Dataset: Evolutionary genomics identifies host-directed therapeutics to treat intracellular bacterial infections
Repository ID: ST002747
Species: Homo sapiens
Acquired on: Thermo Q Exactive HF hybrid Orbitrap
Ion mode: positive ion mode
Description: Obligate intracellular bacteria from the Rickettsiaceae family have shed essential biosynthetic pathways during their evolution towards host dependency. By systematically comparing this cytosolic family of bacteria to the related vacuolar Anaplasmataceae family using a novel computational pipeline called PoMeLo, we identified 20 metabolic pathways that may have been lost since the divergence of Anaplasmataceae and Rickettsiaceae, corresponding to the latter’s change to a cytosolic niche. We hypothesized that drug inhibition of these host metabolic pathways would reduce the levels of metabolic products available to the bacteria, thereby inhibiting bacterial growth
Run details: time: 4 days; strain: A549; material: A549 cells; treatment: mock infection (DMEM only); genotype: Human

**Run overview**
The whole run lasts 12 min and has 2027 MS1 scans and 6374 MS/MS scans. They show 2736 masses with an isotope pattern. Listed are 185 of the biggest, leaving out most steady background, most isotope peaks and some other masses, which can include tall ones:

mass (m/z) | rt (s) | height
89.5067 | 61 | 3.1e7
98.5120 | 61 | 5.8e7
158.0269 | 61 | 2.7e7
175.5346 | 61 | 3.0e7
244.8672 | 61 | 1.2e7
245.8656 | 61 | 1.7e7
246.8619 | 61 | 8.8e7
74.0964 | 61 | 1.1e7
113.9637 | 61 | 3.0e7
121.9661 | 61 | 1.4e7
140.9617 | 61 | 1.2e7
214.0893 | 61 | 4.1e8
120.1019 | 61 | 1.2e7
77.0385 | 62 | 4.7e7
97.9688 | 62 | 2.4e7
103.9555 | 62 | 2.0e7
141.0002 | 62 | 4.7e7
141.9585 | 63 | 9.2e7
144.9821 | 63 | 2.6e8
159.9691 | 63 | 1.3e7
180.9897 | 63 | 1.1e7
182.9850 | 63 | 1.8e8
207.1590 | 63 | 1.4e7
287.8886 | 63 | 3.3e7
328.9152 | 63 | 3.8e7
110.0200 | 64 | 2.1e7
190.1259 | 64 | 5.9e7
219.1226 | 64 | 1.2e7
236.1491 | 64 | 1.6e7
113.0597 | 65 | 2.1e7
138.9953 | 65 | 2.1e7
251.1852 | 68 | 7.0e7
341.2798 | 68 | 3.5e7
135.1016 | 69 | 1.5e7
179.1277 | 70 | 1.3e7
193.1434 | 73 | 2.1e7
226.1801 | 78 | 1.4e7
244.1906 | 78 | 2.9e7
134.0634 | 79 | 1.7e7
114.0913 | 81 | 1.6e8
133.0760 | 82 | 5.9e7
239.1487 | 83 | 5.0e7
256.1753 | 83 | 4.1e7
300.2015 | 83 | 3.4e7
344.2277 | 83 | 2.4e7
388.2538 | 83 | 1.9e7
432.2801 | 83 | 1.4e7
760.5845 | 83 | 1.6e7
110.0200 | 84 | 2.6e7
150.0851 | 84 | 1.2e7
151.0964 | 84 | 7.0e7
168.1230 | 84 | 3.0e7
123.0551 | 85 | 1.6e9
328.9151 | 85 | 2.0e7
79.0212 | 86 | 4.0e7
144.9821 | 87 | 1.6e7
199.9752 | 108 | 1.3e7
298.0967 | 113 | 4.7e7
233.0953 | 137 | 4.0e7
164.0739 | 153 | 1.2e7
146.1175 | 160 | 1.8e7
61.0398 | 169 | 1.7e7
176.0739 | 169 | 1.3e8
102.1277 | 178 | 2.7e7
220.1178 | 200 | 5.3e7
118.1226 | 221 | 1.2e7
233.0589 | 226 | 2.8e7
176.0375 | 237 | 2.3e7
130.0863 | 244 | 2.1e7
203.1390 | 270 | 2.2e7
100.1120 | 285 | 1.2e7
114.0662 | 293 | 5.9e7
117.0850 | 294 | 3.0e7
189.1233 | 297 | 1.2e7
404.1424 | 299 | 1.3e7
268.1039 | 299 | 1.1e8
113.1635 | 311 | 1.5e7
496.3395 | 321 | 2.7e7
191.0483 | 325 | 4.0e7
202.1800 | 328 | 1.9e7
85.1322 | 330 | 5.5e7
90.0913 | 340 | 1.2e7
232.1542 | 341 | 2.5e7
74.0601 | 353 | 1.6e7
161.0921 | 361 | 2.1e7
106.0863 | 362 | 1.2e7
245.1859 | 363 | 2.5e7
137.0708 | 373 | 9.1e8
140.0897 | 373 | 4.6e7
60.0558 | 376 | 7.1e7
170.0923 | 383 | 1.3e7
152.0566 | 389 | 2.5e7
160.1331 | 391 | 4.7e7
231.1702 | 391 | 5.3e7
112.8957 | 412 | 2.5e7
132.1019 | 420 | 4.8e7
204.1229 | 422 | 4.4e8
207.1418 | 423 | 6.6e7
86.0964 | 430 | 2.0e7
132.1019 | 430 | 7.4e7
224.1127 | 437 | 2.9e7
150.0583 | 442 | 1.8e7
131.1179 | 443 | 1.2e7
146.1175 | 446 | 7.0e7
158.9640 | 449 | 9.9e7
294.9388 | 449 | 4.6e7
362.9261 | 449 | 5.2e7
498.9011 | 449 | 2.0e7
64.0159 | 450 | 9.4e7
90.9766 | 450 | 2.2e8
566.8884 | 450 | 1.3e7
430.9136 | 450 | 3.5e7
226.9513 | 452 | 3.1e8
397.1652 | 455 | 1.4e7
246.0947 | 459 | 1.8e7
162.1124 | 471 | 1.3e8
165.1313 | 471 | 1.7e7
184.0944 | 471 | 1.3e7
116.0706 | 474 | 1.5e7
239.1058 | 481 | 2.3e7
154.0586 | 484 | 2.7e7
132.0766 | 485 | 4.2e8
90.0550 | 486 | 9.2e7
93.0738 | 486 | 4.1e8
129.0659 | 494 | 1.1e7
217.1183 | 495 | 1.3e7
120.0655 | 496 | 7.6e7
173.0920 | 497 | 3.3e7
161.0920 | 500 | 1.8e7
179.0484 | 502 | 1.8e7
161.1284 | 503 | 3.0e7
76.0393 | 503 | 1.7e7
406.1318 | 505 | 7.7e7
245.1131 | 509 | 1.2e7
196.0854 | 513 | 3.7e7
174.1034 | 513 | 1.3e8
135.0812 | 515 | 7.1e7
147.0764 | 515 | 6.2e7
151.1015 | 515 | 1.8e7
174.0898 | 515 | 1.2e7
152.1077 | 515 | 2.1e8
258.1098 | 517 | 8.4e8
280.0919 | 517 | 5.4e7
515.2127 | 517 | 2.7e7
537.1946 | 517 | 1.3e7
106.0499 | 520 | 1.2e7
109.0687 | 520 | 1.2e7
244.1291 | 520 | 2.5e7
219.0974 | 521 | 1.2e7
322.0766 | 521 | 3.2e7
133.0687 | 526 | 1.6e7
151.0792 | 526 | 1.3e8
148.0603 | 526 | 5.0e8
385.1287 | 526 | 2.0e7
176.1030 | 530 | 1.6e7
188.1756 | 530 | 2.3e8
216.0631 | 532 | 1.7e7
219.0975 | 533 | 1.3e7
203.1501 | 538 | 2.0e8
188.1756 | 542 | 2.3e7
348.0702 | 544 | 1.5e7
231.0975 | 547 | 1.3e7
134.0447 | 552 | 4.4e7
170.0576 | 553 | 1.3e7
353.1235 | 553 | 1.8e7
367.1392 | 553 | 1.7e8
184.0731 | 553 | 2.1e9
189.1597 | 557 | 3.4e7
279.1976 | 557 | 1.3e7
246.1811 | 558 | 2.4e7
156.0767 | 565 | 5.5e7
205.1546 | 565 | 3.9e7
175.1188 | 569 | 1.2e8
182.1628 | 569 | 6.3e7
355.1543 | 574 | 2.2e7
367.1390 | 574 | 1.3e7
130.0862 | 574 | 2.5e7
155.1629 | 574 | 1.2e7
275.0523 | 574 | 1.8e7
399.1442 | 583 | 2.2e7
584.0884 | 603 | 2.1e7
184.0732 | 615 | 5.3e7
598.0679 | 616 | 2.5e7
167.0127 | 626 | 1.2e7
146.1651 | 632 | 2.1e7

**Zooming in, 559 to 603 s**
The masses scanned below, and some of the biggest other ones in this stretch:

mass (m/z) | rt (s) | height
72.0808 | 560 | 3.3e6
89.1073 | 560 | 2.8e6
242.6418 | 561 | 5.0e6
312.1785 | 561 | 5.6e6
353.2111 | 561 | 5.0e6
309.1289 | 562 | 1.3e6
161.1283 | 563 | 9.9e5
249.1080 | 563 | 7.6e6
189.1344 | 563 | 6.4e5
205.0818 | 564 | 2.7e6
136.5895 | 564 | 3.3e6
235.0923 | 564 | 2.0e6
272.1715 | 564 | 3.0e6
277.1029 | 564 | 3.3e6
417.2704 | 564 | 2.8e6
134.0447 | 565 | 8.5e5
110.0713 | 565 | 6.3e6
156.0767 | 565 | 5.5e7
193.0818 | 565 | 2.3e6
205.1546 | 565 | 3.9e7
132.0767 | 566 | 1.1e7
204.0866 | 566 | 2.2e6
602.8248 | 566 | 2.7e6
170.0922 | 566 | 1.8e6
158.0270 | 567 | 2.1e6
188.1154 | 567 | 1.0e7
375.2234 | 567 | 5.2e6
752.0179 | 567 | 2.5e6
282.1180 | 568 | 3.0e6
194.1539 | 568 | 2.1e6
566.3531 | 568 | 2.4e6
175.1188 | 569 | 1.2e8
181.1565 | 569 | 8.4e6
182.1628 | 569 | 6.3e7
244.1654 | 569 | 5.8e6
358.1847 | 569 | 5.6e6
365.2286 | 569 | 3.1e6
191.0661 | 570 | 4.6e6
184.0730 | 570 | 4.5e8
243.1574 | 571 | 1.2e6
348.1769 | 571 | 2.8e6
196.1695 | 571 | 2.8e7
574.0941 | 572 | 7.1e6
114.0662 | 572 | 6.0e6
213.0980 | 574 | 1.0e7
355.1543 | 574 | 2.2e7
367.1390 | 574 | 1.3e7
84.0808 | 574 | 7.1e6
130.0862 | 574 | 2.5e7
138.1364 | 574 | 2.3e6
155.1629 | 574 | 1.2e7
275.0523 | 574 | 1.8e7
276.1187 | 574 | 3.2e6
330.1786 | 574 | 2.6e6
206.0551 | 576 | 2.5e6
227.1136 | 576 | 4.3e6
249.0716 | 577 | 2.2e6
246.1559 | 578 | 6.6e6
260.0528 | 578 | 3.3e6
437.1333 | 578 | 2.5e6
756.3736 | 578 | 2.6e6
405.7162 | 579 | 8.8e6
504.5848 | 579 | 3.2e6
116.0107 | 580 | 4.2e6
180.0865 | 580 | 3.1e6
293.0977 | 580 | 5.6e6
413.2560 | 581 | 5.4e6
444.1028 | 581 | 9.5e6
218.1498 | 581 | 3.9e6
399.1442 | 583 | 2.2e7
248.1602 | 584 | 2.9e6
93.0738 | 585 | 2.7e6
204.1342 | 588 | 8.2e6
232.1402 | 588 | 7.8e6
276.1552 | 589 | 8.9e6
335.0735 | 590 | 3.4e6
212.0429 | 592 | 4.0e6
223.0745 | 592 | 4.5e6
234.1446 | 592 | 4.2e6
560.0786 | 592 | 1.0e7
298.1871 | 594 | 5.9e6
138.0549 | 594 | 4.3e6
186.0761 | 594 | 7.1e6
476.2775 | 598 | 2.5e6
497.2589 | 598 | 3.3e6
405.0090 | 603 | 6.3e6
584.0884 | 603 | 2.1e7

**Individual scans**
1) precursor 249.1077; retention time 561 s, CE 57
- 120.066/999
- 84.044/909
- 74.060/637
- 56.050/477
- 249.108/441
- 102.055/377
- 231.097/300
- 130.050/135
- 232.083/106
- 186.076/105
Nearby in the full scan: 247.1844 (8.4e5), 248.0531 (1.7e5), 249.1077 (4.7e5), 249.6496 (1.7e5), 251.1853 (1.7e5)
Neutral losses: H2O to 231.097, C5H7NO3 to 120.066. [M+H]+ of C9H16N2O6, probably gamma-glutamylthreonine, CC(O)C(NC(=O)CCC(N)C(=O)O)C(=O)O. Class: Carboxylic acids and derivatives.
Candidates for C9H16N2O6 [M+H]+, with the chance of each: gamma-glutamylthreonine, CC(O)C(NC(=O)CCC(N)C(=O)O)C(=O)O (0.77) | other (0.23)

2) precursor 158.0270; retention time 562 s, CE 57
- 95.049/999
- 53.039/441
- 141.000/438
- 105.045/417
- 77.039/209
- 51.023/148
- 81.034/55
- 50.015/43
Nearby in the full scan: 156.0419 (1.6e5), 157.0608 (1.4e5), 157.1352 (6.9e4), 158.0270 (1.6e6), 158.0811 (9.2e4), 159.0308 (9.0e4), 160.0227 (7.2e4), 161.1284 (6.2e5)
C6H7NO2S, seen as [M+H]+. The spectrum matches Benzenesulfonamide, c1ccc(S(=N)(=O)O)cc1 (MSI level 2).

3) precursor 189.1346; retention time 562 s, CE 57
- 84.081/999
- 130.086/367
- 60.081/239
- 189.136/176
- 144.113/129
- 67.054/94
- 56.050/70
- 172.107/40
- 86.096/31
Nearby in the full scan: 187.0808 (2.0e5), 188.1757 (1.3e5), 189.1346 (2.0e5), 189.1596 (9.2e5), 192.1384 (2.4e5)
[M+H]+ of C7H16N4O2. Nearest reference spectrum Homoarginine, N=C(N)NCCCCC(N)C(=O)O; the fit is partial, so an isomer is as likely. Class: Organic acids and derivatives > Carboxylic acids and derivatives.

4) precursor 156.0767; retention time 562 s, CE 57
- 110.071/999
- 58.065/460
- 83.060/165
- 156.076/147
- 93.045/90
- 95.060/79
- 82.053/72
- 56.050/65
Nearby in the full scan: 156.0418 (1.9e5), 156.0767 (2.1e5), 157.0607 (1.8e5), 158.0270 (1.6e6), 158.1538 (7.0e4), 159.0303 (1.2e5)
Level 2: histidine | C6H9N3O2 | [M+H]+ | NC(Cc1c[nH]cn1)C(=O)O. Compound class: Carboxylic acids and derivatives.

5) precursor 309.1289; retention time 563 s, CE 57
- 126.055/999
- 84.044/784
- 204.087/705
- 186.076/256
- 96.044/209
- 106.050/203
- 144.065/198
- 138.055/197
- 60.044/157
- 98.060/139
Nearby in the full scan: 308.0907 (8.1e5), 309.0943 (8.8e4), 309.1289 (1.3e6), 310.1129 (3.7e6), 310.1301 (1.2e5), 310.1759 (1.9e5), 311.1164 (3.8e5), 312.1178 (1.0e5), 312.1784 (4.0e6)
Neutral losses: C8H13NO5 to 106.050. [M+H]+ of C11H20N2O8; best candidate, uncertain: Tn Antigen, CC(=O)NC1C(OCC(N)C(=O)O)OC(CO)C(O)C1O.
Candidates for C11H20N2O8 [M+H]+, with the chance of each: Tn Antigen, CC(=O)NC1C(OCC(N)C(=O)O)OC(CO)C(O)C1O (0.54) | CC(=O)NC1C(NC(CO)C(=O)O)OC(CO)C(O)C1O (0.10) | CC(=O)NC1C(OC(=O)C(N)CO)OC(CO)C(O)C1O (0.04) | other (0.32)

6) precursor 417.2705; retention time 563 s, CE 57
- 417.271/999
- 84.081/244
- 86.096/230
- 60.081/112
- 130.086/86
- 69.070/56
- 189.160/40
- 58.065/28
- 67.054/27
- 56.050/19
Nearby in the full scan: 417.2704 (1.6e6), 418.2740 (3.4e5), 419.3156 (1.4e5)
Small ions: 130.086 C6H12NO2+, 86.096 C5H12N+, 84.081 C5H10N+, 69.070 C5H9+, 60.081 C3H10N+. Candidate ion formulas, none certain: C19H37N4O6+, score 0.88. The first would be C19H36N4O6 as [M+H]+. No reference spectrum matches.

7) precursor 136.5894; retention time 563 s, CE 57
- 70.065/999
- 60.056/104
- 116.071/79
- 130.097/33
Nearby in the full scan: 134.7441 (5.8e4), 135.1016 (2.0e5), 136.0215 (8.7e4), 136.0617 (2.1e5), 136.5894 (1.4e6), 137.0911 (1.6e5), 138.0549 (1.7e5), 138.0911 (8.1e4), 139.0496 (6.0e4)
No formula scored well. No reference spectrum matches.

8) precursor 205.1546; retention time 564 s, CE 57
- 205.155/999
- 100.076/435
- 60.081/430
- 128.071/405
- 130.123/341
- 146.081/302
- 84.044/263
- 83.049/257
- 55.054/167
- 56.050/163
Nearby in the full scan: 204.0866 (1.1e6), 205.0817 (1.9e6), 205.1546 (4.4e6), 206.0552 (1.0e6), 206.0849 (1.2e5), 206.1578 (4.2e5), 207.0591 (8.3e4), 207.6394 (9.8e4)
Composition C9H21N2O3+; not identified further. Class: Carboxylic acids and derivatives.

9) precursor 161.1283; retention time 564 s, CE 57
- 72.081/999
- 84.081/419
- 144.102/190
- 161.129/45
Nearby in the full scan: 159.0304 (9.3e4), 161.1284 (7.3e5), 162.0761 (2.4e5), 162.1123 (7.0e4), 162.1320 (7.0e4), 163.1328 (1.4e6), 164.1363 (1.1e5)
Composition C7H17N2O2+; not identified further. Class: Carboxylic acids and derivatives.

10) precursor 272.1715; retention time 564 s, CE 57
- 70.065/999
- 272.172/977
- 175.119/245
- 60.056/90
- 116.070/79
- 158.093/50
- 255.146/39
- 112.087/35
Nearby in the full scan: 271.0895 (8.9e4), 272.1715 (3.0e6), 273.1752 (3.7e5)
Ion C11H22N5O3+, likely [M+H]+ of C11H21N5O3; structure open. Class: Carboxylic acids and derivatives.
Candidates for C11H21N5O3 [M+H]+, with the chance of each: NC(N)=NCCCC(N)C(=O)N1CCCC1C(=O)O (0.40) | Prolylarginine, N=C(N)NCCCC(NC(=O)C1CCCN1)C(=O)O (0.07) | other (0.53)

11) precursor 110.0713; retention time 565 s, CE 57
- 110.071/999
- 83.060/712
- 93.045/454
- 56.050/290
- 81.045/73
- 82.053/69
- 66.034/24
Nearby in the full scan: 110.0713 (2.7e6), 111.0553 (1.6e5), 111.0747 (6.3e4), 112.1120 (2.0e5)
Composition C5H8N3+; not identified further. May be an in-source fragment.

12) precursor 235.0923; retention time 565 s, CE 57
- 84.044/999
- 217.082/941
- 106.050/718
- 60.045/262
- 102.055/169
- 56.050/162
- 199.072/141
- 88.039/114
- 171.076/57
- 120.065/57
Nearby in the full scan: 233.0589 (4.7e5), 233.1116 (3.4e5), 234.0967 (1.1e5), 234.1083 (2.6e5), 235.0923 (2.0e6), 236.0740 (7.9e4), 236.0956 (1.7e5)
Neutral losses: H2O to 217.082, 2 H2O to 199.072, C5H7NO3 to 106.050. [M+H]+ of C8H14N2O6; a weak lead is H-glu-ser-oh, NC(CCC(=O)O)C(=O)NC(CO)C(=O)O or something close to it. Class: Carboxylic acids and derivatives.

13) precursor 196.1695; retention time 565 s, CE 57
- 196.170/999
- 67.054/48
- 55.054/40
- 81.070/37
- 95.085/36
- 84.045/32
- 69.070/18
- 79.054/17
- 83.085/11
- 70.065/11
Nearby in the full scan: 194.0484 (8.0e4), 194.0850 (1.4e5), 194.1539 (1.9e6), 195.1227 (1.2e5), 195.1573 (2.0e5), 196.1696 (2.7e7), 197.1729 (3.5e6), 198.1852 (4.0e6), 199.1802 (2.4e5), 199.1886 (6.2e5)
Composition C12H22NO+; not identified further.

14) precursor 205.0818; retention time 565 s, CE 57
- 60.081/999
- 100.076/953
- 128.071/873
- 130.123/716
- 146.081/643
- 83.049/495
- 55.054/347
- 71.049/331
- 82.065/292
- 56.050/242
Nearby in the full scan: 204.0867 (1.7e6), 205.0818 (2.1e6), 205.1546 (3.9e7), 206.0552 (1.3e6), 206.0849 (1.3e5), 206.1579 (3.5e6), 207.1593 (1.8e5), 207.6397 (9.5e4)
Ion C7H13N2O5+, likely [M+H]+ of C7H12N2O5; structure open. Class: Carboxylic acids and derivatives. The spectrum may be mixed.
Candidates for C7H12N2O5 [M+H]+, with the chance of each: Glutamylglycine, NC(CCC(=O)NCC(=O)O)C(=O)O (0.11) | other (0.89)

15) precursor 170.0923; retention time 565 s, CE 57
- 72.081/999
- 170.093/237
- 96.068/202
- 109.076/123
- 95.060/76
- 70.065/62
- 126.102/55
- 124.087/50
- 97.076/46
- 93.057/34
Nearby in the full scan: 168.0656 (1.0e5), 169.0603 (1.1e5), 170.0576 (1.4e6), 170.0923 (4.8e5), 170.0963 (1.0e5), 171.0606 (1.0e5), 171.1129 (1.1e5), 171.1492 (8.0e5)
Ion C7H12N3O2+, likely [M+H]+ of C7H11N3O2; structure open. Class: Carboxylic acids and derivatives.
Candidates for C7H11N3O2 [M+H]+, with the chance of each: 3-methylhistidine, Cn1cncc1CC(N)C(=O)O (0.45) | 1-Methyl-L-histidine, Cn1cnc(CC(N)C(=O)O)c1 (0.04) | other (0.51)

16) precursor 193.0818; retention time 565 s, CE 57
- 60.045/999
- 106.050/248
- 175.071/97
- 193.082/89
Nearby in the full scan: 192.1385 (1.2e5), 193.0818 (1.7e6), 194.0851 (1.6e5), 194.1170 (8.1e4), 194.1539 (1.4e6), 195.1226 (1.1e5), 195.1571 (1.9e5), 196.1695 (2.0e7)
[M+H]+ of C6H12N2O5; a weak lead is H-ser-ser-oh, NC(CO)C(=O)NC(CO)C(=O)O or something close to it. Class: Carboxylic acids and derivatives.

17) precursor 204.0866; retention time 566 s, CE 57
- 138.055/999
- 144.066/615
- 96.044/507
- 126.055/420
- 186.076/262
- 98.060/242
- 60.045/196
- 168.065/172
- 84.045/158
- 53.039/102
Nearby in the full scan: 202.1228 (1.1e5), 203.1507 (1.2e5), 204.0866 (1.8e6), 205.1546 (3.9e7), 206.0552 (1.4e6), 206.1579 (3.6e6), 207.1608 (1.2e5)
Composition C8H14NO5+; not identified further. Class: Organooxygen compounds.

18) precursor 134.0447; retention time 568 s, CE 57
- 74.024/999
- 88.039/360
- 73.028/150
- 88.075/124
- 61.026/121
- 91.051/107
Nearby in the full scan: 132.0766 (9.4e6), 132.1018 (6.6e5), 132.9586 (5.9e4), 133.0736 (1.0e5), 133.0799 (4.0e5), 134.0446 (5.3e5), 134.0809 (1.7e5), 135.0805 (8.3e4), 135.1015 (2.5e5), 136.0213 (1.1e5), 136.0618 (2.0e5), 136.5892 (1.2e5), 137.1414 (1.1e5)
Best structure, with high confidence: Aspartic acid, NC(CC(=O)O)C(=O)O (C4H7NO4, [M+H]+).
Candidates for C4H7NO4 [M+H]+, with the chance of each: Aspartic acid, NC(CC(=O)O)C(=O)O (0.95) | other (0.05)

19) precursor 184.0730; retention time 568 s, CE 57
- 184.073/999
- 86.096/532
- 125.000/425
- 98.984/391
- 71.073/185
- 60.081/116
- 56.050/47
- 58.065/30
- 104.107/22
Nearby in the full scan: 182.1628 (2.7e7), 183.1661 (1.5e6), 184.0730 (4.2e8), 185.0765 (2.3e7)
Composition C5H15NO4P+; not identified further.

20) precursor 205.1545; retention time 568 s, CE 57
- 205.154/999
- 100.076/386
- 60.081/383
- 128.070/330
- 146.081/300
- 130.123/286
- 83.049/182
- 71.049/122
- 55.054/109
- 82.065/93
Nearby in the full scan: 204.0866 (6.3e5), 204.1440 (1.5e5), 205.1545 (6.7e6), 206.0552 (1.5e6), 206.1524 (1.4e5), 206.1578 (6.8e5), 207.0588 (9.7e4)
Composition C9H21N2O3+; not identified further. Class: Carboxylic acids and derivatives.

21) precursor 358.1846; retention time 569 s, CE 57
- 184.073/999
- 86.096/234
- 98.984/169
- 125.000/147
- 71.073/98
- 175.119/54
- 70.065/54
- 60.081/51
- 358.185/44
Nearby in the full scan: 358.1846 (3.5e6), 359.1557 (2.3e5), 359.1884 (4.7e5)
Small ions: 86.096 C5H12N+, 70.065 C4H8N+, 60.081 C3H10N+. No formula scored well. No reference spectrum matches.

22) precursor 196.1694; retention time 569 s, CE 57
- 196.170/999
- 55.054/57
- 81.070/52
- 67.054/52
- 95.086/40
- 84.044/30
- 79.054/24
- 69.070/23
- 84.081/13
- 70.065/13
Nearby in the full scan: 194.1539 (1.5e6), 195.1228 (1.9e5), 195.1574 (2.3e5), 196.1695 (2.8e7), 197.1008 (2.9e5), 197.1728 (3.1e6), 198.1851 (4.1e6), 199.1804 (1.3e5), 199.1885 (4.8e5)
Ion C12H22NO+, likely [M+H]+ of C12H21NO; structure open.
Candidates for C12H21NO [M+H]+, with the chance of each: 5-[(E)-oct-1-enyl]pyrrolidin-2-one, CCCCCCC=CC1CCC(=O)N1 (0.16) | other (0.84)

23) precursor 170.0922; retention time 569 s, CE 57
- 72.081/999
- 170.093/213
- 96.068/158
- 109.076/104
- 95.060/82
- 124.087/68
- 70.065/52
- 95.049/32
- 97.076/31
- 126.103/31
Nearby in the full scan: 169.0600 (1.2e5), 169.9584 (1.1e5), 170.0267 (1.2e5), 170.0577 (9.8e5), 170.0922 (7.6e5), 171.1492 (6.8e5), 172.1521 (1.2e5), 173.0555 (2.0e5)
Ion C7H12N3O2+, likely [M+H]+ of C7H11N3O2; structure open. Class: Carboxylic acids and derivatives.
Candidates for C7H11N3O2 [M+H]+, with the chance of each: 3-methylhistidine, Cn1cncc1CC(N)C(=O)O (0.45) | 1-Methyl-L-histidine, Cn1cnc(CC(N)C(=O)O)c1 (0.04) | other (0.51)

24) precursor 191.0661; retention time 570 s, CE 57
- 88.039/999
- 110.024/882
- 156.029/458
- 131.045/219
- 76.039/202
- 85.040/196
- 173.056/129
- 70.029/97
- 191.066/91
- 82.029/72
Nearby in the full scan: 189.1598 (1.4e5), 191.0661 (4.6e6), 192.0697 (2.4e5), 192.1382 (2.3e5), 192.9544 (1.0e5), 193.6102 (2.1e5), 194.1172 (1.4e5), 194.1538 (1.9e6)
Neutral losses: H2O to 173.056, H2O + NH3 to 156.029, C2H4O2 to 131.045. Likely NC(CC(=O)O)C(=O)NCC(=O)O or a close isomer (C6H10N2O5, [M+H]+). Class: Carboxylic acids and derivatives.

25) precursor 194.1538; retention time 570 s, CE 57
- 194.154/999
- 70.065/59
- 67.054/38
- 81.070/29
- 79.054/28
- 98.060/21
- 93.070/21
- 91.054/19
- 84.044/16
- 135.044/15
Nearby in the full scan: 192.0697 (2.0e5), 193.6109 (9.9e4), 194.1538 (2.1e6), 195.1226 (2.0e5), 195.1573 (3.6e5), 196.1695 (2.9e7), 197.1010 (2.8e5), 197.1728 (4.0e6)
Composition C12H20NO+; not identified further.
Candidates for C12H19NO [M+H]+, with the chance of each: 1-azatricyclo[7.3.1.05,13]tridecan-2-one, O=C1CCC2CCCC3CCCN1C32 (0.38) | other (0.62)

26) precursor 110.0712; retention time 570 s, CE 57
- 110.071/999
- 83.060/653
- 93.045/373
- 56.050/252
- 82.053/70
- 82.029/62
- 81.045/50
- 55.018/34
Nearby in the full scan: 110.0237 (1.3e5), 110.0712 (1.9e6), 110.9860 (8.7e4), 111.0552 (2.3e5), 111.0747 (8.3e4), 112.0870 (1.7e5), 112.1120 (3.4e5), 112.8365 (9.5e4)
Composition C5H8N3+; not identified further. May be an in-source fragment.

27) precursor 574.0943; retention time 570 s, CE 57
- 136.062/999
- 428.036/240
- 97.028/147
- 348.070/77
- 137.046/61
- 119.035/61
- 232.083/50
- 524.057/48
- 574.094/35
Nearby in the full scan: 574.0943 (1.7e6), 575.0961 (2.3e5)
Neutral losses: C6H10O4 to 428.036. Ion C16H26N5O14P2+, likely [M+H]+ of C16H25N5O14P2; structure open. Class: Purine nucleotides.
Candidates for C16H25N5O14P2 [M+H]+, with the chance of each: CC1OC(OP(=O)(O)OP(=O)(O)OCC2OC(n3cnc4c(N)ncnc43)C(O)C2O)C(O)C(O)C1O (0.17) | CC(OP(=O)(OCC1OC(n2cnc3c(N)ncnc32)C(O)C1O)OP(=O)(O)O)C(O)C(O)C(O)C=O (0.04) | other (0.79)

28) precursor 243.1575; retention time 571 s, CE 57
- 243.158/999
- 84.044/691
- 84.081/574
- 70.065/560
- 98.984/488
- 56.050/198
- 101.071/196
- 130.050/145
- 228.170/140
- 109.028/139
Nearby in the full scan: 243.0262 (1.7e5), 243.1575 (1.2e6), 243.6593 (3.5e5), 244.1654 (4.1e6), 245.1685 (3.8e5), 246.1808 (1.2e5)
Small ions: 84.081 C5H10N+, 70.065 C4H8N+, 56.050 C3H6N+. No formula scored well. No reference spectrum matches.

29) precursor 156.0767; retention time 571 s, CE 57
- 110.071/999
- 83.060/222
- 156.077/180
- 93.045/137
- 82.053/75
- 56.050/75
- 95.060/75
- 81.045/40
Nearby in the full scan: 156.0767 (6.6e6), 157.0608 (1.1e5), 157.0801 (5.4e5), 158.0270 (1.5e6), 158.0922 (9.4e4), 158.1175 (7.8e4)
Neutral formula C6H9N3O2 ([M+H]+); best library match histidine, SMILES c1nc(CC(N)C(=O)O)c[nH]1. Class: Organic acids and derivatives > Carboxylic acids and derivatives.

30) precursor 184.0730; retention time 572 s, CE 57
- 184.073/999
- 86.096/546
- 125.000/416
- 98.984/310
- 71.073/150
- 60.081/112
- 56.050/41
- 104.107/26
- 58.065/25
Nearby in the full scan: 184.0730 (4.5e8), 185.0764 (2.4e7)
Composition C5H15NO4P+; not identified further.

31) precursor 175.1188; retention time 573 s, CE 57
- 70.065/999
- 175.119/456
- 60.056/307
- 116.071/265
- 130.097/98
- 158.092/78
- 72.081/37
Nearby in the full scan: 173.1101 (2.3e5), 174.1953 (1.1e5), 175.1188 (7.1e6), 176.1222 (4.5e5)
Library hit: Arginine; C6H14N4O2; [M+H]+; N=C(N)NCCCC(N)C(=O)O. Class: Carboxylic acids and derivatives.

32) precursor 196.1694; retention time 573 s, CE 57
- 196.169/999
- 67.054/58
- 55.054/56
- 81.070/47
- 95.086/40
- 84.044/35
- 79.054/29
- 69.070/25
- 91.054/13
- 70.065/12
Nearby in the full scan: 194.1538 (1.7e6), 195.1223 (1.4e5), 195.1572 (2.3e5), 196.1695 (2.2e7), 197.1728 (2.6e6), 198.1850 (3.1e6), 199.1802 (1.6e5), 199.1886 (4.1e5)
Ion C12H22NO+, likely [M+H]+ of C12H21NO; structure open.
Candidates for C12H21NO [M+H]+, with the chance of each: 5-[(E)-oct-1-enyl]pyrrolidin-2-one, CCCCCCC=CC1CCC(=O)N1 (0.16) | other (0.84)

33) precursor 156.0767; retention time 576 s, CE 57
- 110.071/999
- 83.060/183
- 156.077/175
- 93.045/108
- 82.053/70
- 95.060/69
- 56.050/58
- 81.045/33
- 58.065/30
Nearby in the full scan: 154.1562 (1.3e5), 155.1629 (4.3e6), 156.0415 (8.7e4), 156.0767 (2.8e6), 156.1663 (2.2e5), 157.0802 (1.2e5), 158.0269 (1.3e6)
[M+H]+ of histidine (C6H9N3O2); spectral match. NC(Cc1c[nH]cn1)C(=O)O. Compound class: Organic acids and derivatives / Carboxylic acids and derivatives.

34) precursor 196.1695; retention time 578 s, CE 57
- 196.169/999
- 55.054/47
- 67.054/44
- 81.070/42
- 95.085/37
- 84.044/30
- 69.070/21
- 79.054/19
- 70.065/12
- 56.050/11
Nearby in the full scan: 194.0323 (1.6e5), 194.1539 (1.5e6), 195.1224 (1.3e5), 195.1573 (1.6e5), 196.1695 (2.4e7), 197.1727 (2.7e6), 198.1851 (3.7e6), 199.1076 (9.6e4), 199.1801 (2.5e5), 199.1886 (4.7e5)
Ion C12H22NO+, likely [M+H]+ of C12H21NO; structure open.
Candidates for C12H21NO [M+H]+, with the chance of each: 5-[(E)-oct-1-enyl]pyrrolidin-2-one, CCCCCCC=CC1CCC(=O)N1 (0.17) | other (0.83)

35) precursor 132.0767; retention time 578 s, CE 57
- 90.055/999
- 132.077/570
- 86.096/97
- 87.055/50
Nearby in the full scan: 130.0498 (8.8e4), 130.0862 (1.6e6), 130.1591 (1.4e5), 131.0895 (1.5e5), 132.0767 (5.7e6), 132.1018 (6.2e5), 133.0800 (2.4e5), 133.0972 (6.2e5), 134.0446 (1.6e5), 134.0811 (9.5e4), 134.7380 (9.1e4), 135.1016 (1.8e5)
Neutral formula C4H9N3O2 ([M+H]+); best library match Creatine, SMILES CN(CC(=O)O)C(=N)N. Belongs to Organic acids and derivatives > Carboxylic acids and derivatives.

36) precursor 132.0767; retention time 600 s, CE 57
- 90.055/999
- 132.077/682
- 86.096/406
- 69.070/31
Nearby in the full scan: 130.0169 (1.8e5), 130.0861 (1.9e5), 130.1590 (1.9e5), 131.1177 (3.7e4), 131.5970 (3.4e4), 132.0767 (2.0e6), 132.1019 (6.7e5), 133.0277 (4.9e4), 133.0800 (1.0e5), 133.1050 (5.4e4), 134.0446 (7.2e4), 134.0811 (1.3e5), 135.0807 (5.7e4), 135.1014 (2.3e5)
[M+H]+ of C4H9N3O2, probably Creatine, CN(CC(=O)O)C(=N)N. Class: Carboxylic acids and derivatives.
Candidates for C4H9N3O2 [M+H]+, with the chance of each: Creatine, CN(CC(=O)O)C(=N)N (0.88) | other (0.12)

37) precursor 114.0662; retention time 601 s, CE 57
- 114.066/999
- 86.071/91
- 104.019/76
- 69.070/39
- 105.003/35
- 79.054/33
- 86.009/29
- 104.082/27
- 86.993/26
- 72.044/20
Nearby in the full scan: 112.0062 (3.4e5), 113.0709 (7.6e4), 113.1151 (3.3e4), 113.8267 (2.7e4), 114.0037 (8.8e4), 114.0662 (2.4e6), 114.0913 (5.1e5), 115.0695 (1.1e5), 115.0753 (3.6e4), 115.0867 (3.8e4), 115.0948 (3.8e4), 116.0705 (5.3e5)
Neutral losses: CO to 86.071. Composition C4H8N3O+; not identified further. This scan alone may not settle the call.

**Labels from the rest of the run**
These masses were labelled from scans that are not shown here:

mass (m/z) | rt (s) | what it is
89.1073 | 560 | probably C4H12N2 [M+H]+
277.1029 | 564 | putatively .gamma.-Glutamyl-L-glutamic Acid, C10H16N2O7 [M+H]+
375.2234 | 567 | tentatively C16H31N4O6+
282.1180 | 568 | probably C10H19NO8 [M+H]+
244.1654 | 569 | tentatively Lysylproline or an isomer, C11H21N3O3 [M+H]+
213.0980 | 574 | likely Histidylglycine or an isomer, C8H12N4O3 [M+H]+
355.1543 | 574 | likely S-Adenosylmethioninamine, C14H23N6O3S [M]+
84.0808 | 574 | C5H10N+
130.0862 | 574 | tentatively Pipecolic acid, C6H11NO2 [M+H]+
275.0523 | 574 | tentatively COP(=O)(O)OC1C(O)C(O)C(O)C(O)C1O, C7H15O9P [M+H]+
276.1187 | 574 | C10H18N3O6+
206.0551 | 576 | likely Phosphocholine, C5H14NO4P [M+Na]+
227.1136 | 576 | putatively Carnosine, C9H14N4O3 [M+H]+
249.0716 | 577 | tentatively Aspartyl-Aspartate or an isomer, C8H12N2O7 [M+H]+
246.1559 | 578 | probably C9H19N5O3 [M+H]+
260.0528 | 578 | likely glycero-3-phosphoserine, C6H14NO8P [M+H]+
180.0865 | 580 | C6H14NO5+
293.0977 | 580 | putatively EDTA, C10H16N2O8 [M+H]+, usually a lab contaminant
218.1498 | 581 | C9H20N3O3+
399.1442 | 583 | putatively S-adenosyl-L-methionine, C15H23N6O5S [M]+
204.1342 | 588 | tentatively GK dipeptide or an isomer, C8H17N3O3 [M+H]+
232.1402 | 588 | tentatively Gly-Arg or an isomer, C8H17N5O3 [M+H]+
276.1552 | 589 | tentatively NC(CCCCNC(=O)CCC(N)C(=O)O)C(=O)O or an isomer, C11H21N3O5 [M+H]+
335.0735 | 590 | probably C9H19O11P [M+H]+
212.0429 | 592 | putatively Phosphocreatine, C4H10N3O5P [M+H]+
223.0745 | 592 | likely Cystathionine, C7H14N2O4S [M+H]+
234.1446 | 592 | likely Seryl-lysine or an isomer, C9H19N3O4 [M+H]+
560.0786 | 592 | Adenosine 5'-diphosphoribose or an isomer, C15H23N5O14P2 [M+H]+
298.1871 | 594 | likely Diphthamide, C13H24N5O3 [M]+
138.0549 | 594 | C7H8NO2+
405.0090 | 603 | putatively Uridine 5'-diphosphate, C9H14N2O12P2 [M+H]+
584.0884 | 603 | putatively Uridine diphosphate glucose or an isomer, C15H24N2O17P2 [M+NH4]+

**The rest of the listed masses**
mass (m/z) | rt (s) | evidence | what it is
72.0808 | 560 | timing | probably [M+H-NH3]+ of the molecule that gives 89.1073 (C4H12N2)
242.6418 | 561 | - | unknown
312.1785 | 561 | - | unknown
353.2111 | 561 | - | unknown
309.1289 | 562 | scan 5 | tentatively Tn Antigen, C11H20N2O8 [M+H]+
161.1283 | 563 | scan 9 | C7H17N2O2+
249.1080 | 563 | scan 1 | likely gamma-glutamylthreonine, C9H16N2O6 [M+H]+
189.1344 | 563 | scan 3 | tentatively Homoarginine or an isomer, C7H16N4O2 [M+H]+
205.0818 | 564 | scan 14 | probably C7H12N2O5 [M+H]+ (the spectrum may be mixed)
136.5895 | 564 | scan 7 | unknown
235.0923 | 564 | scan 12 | tentatively H-glu-ser-oh or an isomer, C8H14N2O6 [M+H]+
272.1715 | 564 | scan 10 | probably C11H21N5O3 [M+H]+
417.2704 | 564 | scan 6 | unknown
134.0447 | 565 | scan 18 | Aspartic acid, C4H7NO4 [M+H]+
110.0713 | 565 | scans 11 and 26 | C5H8N3+
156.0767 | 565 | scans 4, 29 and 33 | putatively histidine, C6H9N3O2 [M+H]+
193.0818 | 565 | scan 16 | tentatively H-ser-ser-oh or an isomer, C6H12N2O5 [M+H]+
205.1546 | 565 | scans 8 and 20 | C9H21N2O3+
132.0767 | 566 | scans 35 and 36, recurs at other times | putatively Creatine, C4H9N3O2 [M+H]+ (perhaps background, or a peak's tail)
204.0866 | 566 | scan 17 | C8H14NO5+
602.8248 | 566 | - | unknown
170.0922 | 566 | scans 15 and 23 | probably C7H11N3O2 [M+H]+
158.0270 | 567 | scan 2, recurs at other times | putatively Benzenesulfonamide, C6H7NO2S [M+H]+ (perhaps background, or a peak's tail)
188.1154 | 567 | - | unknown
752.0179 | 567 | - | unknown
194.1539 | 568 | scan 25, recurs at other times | C12H20NO+ (perhaps background, or a peak's tail)
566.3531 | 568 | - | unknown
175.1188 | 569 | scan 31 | putatively Arginine, C6H14N4O2 [M+H]+
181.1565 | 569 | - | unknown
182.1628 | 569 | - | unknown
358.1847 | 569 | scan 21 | unknown
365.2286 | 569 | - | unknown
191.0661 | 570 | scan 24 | likely NC(CC(=O)O)C(=O)NCC(=O)O or an isomer, C6H10N2O5 [M+H]+
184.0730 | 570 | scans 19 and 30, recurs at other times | C5H15NO4P+ (perhaps background, or a peak's tail)
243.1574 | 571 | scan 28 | unknown
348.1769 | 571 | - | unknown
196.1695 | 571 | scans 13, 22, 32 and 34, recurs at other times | probably C12H21NO [M+H]+ (perhaps background, or a peak's tail)
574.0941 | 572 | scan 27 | probably C16H25N5O14P2 [M+H]+
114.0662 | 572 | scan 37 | probably C4H8N3O+
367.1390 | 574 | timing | probably [2M+H]+ of the molecule that gives 206.0551 (likely Phosphocholine)
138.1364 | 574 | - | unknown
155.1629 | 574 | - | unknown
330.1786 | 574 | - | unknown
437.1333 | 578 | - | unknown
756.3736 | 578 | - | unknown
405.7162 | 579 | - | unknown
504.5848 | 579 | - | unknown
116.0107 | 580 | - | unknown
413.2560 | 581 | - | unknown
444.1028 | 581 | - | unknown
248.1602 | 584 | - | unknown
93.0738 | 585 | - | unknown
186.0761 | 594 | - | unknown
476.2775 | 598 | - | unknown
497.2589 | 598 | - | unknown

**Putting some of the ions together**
- At 560 s, 2 masses probably come from one molecule, C4H12N2: 89.1073 [M+H]+ and 72.0808 [M+H-NH3]+.
- At 576 s, 2 masses probably come from one molecule, likely Phosphocholine (C5H14NO4P): 206.0551 [M+Na]+ and 367.1390 [2M+H]+.